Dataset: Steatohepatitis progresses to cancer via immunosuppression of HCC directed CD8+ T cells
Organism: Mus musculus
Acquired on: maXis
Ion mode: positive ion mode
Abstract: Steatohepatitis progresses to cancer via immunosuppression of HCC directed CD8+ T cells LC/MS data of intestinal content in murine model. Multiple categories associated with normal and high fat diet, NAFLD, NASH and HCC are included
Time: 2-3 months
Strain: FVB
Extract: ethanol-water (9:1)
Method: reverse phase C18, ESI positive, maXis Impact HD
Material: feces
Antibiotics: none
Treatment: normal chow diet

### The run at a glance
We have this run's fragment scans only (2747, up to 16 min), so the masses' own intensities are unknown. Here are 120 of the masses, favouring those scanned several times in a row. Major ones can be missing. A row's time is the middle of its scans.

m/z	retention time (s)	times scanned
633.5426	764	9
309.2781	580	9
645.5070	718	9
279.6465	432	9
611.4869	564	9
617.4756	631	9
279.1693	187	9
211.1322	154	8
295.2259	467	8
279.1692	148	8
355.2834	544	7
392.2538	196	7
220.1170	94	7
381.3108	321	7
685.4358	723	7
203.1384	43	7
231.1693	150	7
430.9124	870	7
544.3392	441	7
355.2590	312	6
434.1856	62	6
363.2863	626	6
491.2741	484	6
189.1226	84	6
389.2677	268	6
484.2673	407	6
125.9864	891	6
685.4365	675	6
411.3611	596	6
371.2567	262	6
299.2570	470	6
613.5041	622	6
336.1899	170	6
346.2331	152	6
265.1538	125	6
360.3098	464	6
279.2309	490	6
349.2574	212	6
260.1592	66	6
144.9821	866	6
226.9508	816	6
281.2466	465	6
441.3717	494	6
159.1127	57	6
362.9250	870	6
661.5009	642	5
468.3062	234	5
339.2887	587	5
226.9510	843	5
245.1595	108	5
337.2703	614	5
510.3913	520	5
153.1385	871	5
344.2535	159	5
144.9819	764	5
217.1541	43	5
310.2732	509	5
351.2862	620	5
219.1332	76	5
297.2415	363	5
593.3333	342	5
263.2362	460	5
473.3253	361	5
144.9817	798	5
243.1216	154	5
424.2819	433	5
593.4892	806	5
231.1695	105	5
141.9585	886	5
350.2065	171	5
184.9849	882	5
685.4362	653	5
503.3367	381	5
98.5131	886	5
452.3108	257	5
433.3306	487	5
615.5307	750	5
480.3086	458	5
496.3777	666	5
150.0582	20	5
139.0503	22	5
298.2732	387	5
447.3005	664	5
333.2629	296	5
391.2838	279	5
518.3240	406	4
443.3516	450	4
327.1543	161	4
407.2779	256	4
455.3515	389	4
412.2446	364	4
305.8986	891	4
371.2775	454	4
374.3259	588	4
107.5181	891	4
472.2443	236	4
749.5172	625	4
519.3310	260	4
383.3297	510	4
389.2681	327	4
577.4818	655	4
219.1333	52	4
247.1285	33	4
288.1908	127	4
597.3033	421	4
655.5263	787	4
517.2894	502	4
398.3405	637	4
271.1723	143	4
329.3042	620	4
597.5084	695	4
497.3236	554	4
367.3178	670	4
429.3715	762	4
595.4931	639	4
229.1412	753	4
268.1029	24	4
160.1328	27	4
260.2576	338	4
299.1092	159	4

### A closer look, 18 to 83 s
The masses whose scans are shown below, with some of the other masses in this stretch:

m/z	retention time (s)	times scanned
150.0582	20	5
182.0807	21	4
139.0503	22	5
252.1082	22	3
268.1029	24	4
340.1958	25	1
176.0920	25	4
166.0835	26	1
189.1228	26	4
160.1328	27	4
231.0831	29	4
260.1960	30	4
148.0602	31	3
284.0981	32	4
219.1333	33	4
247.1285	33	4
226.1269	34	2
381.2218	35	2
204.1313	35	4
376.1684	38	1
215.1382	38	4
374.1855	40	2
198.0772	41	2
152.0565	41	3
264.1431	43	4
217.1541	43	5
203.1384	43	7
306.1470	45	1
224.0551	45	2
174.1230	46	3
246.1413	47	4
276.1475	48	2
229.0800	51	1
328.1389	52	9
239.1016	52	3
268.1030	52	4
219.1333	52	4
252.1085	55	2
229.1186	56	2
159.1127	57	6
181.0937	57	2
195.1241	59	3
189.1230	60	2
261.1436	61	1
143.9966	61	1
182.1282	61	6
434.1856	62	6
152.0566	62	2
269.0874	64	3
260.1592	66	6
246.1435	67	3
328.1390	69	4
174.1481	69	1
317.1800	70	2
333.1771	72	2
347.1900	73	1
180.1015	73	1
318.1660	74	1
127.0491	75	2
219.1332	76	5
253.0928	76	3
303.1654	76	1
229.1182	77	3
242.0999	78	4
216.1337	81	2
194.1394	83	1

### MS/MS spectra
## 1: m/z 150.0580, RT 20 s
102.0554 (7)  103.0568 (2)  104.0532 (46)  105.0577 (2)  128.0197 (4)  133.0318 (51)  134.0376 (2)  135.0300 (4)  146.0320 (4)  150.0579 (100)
Best structure, with high confidence: Methionine, CSCCC(N)C(=O)O (C5H11NO2S, [M+H]+). Class: Carboxylic acids and derivatives.
Assigned peaks:
  102.0554 C4H8NO2+
  104.0532 C4H10NS+
  133.0318 C5H9O2S+
  150.0579 precursor
Ranked candidates for C5H11NO2S [M+H]+:
  Methionine, CSCCC(N)C(=O)O 91%
  none of these 9%

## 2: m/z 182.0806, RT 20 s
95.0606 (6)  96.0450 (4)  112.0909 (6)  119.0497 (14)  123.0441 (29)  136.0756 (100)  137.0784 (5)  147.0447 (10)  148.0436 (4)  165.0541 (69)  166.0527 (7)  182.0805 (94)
Tyrosine, C9H11NO3, [M+H]+, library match (level 2). SMILES NC(Cc1ccc(O)cc1)C(=O)O. Belongs to Carboxylic acids and derivatives.
Assigned peaks:
  119.0497 C8H7O+
  123.0441 C7H7O2+
  136.0756 C8H10NO+
  147.0447 C9H7O2+
  165.0541 C9H9O3+
  182.0805 precursor

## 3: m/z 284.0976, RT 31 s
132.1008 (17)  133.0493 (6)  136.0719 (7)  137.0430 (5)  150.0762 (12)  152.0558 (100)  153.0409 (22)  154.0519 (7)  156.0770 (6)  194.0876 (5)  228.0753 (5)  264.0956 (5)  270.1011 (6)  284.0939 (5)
Ion C10H14N5O5+, likely [M+H]+ of C10H13N5O5; structure open.
Assigned peaks:
  133.0493 C5H9O4+
  136.0719 C3H10N3O3+
  153.0409 C5H5N4O2+
  156.0770 C6H10N3O2+
Ranked candidates for C10H13N5O5 [M+H]+:
  Guanosine, Nc1nc2c(ncn2C2OC(CO)C(O)C2O)c(=O)[nH]1 46%
  O=c1[nH]c(NC2OCC(O)C(O)C2O)nc2nc[nH]c12 6%
  Crotonoside, Nc1nc(O)nc2c1ncn2C1OC(CO)C(O)C1O 4%
  none of these 44%

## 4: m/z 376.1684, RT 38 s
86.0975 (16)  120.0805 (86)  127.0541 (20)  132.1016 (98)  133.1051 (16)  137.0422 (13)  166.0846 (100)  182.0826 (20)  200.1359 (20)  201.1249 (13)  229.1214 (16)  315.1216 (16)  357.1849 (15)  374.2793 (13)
Neutral losses: C6H8O6 to 200.1359. Low-mass fragments fit 127.0541 C10H7+, 120.0805 C8H10N+. Commonly read as 120.0805 (phenylalanine immonium), though other structures fit.

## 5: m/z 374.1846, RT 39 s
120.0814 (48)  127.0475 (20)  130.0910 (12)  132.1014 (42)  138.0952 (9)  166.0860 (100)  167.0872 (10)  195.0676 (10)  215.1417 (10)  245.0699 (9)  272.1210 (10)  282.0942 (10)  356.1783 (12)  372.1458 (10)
Low-mass fragments fit 120.0814 C8H10N+. Commonly read as 120.0814 (phenylalanine immonium), though other structures fit.

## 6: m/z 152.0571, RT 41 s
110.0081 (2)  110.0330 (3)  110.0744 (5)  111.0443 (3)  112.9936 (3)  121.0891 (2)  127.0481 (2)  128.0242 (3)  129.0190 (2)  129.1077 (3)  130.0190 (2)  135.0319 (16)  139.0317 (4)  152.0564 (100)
The ion is C5H6N5O+. A better scan would help confirm this.

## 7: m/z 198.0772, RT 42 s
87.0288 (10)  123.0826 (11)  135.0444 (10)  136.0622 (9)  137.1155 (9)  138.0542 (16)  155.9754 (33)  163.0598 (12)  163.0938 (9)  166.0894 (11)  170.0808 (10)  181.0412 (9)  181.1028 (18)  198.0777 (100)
No confident match or formula.

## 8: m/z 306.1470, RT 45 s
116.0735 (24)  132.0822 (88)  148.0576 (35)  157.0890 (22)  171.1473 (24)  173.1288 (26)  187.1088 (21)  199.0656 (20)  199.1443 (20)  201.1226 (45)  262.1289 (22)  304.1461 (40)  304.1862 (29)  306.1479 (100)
No annotation.

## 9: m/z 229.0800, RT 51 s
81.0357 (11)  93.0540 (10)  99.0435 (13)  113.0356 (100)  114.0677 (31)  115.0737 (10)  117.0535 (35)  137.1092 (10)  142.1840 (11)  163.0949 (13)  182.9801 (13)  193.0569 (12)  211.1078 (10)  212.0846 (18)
The ion is C9H13N2O5+. A better scan would help confirm this.

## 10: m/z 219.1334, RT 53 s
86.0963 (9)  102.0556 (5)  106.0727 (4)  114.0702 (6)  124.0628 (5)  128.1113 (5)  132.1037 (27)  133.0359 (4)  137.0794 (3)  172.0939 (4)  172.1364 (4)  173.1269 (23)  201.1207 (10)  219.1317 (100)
Low-mass fragments fit 102.0556 C4H8NO2+, 86.0963 C5H12N+. Commonly read as 86.0963 (leucine or isoleucine immonium), though other structures fit.

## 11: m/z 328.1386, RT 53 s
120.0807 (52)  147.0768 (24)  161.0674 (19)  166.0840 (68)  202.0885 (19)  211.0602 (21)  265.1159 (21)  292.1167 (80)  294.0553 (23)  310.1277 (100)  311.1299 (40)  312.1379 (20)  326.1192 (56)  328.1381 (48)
Tentative composition C15H22NO7+.

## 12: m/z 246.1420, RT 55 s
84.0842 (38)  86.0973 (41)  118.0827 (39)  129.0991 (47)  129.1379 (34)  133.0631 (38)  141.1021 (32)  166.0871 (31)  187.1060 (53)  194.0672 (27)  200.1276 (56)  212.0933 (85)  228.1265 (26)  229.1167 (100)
Neutral losses: NH3 to 229.1167.

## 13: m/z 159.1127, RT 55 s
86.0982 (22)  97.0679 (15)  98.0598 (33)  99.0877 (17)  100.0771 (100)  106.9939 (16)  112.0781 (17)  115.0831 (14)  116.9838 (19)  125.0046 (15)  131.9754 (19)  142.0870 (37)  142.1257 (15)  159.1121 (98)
The ion is C7H15N2O2+.

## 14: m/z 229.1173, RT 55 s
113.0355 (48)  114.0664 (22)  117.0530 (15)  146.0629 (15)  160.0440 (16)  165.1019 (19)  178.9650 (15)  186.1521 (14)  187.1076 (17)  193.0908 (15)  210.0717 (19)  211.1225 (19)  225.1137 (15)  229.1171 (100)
Neutral losses: C2H2O to 187.1076, CH2O2 + H2O to 165.1019.

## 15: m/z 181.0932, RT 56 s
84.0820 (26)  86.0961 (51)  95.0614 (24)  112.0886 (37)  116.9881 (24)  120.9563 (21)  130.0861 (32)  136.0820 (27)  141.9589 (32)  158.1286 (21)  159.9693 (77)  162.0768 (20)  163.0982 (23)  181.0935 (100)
Low-mass fragments fit 86.0961 C5H12N+. Commonly read as 86.0961 (leucine or isoleucine immonium), though other structures fit.

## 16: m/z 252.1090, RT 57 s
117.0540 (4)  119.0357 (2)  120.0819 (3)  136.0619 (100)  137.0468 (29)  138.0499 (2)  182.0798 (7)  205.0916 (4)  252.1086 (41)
[M+H]+ of C10H13N5O3; best candidate, uncertain: Deoxyadenosine, Nc1ncnc2c1ncn2C1CC(O)C(CO)O1.
Assigned peaks:
  117.0540 C5H9O3+
  136.0619 C5H6N5+
  137.0468 C7H7NO2+•
  252.1086 precursor
Ranked candidates for C10H13N5O3 [M+H]+:
  Deoxyadenosine, Nc1ncnc2c1ncn2C1CC(O)C(CO)O1 59%
  5'-deoxyadenosine, CC1OC(n2cnc3c(N)ncnc32)C(O)C1O 4%
  cordycepin, Nc1ncnc2c1ncn2C1OC(CO)CC1O 4%
  none of these 33%

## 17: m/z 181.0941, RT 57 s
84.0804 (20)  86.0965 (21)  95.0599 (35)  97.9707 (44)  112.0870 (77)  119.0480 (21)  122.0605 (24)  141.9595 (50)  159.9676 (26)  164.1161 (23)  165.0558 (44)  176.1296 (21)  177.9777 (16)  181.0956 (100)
Tentative composition C7H14N2NaO2+. Another ion of the same compound would help confirm this.

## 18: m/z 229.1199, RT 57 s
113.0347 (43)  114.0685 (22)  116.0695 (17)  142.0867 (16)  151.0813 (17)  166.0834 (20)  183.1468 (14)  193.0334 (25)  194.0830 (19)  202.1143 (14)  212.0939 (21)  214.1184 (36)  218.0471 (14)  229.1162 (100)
Neutral losses: NH3 to 212.0939, H2O + NH3 to 194.0830. Low-mass fragments fit 142.0867 C7H12NO2+, 113.0347 C4H5N2O2+.

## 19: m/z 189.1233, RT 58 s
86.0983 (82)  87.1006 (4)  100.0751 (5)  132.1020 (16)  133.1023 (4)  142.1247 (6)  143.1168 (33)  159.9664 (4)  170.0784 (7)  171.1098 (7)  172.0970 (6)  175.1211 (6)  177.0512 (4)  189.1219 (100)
Ion C8H17N2O3+, likely [M+H]+ of C8H16N2O3; structure open.

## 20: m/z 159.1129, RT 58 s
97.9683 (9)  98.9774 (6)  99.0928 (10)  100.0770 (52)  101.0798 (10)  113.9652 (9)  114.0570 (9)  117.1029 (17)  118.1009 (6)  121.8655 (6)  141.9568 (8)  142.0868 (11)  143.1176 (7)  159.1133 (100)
The ion is C7H15N2O2+. A better scan would help confirm this.

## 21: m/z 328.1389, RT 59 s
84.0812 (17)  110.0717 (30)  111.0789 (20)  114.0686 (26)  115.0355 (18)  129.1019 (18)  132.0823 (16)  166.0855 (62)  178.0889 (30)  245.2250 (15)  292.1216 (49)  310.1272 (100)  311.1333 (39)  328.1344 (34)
Tentative composition C15H22NO7+.

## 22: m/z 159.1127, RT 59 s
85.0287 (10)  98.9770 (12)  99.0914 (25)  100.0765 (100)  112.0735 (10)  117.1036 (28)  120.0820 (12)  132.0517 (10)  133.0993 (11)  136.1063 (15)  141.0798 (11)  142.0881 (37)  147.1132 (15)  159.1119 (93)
Ion C7H15N2O2+, likely [M+H]+ of C7H14N2O2; structure open.
Assigned peaks:
  85.0287 C4H5O2+
  99.0914 C5H11N2+
  100.0765 C5H10NO+
  159.1119 precursor

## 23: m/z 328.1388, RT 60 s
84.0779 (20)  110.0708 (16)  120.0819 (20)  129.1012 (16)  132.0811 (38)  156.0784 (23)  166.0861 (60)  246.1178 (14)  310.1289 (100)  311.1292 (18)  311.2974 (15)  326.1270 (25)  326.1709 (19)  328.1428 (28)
Tentative composition C15H22NO7+.

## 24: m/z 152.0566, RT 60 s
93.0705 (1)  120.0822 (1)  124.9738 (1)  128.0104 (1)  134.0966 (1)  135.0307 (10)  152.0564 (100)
Tentative composition C5H6N5O+.
Assigned peaks:
  135.0307 C5H3N4O+
  152.0564 precursor

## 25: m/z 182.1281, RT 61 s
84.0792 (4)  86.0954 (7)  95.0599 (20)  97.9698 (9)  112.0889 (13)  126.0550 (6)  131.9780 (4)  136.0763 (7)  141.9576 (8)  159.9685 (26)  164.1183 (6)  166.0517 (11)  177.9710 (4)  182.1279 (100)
Tentative composition C9H16N3O+.

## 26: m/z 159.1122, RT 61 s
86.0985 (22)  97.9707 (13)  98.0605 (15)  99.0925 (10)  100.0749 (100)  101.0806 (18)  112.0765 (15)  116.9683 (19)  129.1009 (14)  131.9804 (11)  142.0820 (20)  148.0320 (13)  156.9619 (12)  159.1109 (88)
Neutral losses: CH2O to 129.1009, C2H4O2 to 99.0925. Low-mass fragments fit 99.0925 C5H11N2+, 98.0605 C5H8NO+. Candidate ion formulas, none certain: C7H15N2O2+ 0.34.

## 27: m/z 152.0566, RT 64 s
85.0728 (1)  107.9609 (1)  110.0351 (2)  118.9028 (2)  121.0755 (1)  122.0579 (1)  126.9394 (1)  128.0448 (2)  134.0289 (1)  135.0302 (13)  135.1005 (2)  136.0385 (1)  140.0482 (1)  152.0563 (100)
The ion is C5H6N5O+.
Assigned peaks:
  110.0351 C4H4N3O+
  135.0302 C5H3N4O+
  152.0563 precursor

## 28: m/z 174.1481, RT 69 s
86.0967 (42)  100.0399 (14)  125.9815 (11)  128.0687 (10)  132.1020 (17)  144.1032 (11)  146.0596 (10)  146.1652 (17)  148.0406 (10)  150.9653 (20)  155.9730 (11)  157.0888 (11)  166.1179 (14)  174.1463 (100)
Neutral losses: C3H6 to 132.1020. Low-mass fragments fit 132.1020 C6H14NO2+, 86.0967 C5H12N+. Commonly read as 86.0967 (leucine or isoleucine immonium), though other structures fit.

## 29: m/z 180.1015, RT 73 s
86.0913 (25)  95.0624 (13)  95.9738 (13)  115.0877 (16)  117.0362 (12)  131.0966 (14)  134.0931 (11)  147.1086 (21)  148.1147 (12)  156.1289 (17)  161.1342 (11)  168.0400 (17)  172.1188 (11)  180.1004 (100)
Tentative composition C10H14NO2+. Some main peaks are unassigned, so the spectrum may be mixed.

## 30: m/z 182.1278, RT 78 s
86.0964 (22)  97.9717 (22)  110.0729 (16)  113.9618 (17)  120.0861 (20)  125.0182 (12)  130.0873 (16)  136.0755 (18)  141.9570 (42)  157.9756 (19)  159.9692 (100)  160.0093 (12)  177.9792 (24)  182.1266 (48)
Low-mass fragments fit 86.0964 C5H12N+. Commonly read as 86.0964 (leucine or isoleucine immonium), though other structures fit.

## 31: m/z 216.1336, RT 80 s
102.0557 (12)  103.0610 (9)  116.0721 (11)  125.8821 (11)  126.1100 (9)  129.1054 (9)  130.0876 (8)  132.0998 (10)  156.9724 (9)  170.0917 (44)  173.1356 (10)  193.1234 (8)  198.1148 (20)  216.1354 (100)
Neutral losses: C2H6O to 170.0917. Low-mass fragments fit 170.0917 C7H12N3O2+, 102.0557 C4H8NO2+.

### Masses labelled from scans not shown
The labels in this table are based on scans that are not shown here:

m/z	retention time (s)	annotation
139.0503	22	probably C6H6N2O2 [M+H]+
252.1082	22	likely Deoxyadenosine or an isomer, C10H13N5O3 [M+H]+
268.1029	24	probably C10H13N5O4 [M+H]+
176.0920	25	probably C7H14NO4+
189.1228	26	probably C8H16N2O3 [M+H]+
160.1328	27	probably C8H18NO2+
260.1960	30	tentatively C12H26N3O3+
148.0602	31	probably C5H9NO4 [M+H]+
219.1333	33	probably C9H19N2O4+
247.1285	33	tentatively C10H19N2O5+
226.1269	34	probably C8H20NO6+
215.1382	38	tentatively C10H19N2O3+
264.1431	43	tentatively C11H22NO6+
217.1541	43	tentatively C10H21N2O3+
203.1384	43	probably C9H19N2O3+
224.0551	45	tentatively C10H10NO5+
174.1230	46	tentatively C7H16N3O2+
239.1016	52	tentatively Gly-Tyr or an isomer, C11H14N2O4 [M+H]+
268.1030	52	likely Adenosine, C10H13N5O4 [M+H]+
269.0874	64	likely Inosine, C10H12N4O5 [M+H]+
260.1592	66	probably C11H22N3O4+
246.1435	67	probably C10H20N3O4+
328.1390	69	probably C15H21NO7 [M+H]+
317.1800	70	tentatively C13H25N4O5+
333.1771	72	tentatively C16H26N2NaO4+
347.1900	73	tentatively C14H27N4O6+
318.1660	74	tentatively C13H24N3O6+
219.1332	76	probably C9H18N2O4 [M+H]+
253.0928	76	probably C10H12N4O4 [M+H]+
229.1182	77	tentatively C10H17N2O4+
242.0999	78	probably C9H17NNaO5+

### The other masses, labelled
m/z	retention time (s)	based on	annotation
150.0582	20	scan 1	Methionine, C5H11NO2S [M+H]+
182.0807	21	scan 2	putatively Tyrosine, C9H11NO3 [M+H]+
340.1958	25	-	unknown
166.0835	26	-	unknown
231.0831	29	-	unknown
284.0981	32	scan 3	probably C10H13N5O5 [M+H]+
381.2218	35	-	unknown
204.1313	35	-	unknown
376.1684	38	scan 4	unknown
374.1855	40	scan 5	unknown
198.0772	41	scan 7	unknown
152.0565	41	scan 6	probably C5H6N5O+
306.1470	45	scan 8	unknown
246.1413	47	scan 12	unknown
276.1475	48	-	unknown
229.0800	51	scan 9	probably C9H13N2O5+
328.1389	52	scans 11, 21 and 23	tentatively C15H22NO7+
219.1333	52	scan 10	unknown
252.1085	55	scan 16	tentatively Deoxyadenosine, C10H13N5O3 [M+H]+
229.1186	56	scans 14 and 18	unknown
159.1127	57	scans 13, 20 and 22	probably C7H14N2O2 [M+H]+
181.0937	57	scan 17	tentatively C7H14N2NaO2+
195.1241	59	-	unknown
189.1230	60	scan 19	probably C8H16N2O3 [M+H]+
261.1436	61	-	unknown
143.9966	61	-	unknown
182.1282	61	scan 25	tentatively C9H16N3O+
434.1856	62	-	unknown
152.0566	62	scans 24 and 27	tentatively C5H6N5O+
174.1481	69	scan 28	unknown
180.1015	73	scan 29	tentatively C10H14NO2+ (the spectrum may be mixed)
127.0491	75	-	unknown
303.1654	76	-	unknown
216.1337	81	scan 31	unknown
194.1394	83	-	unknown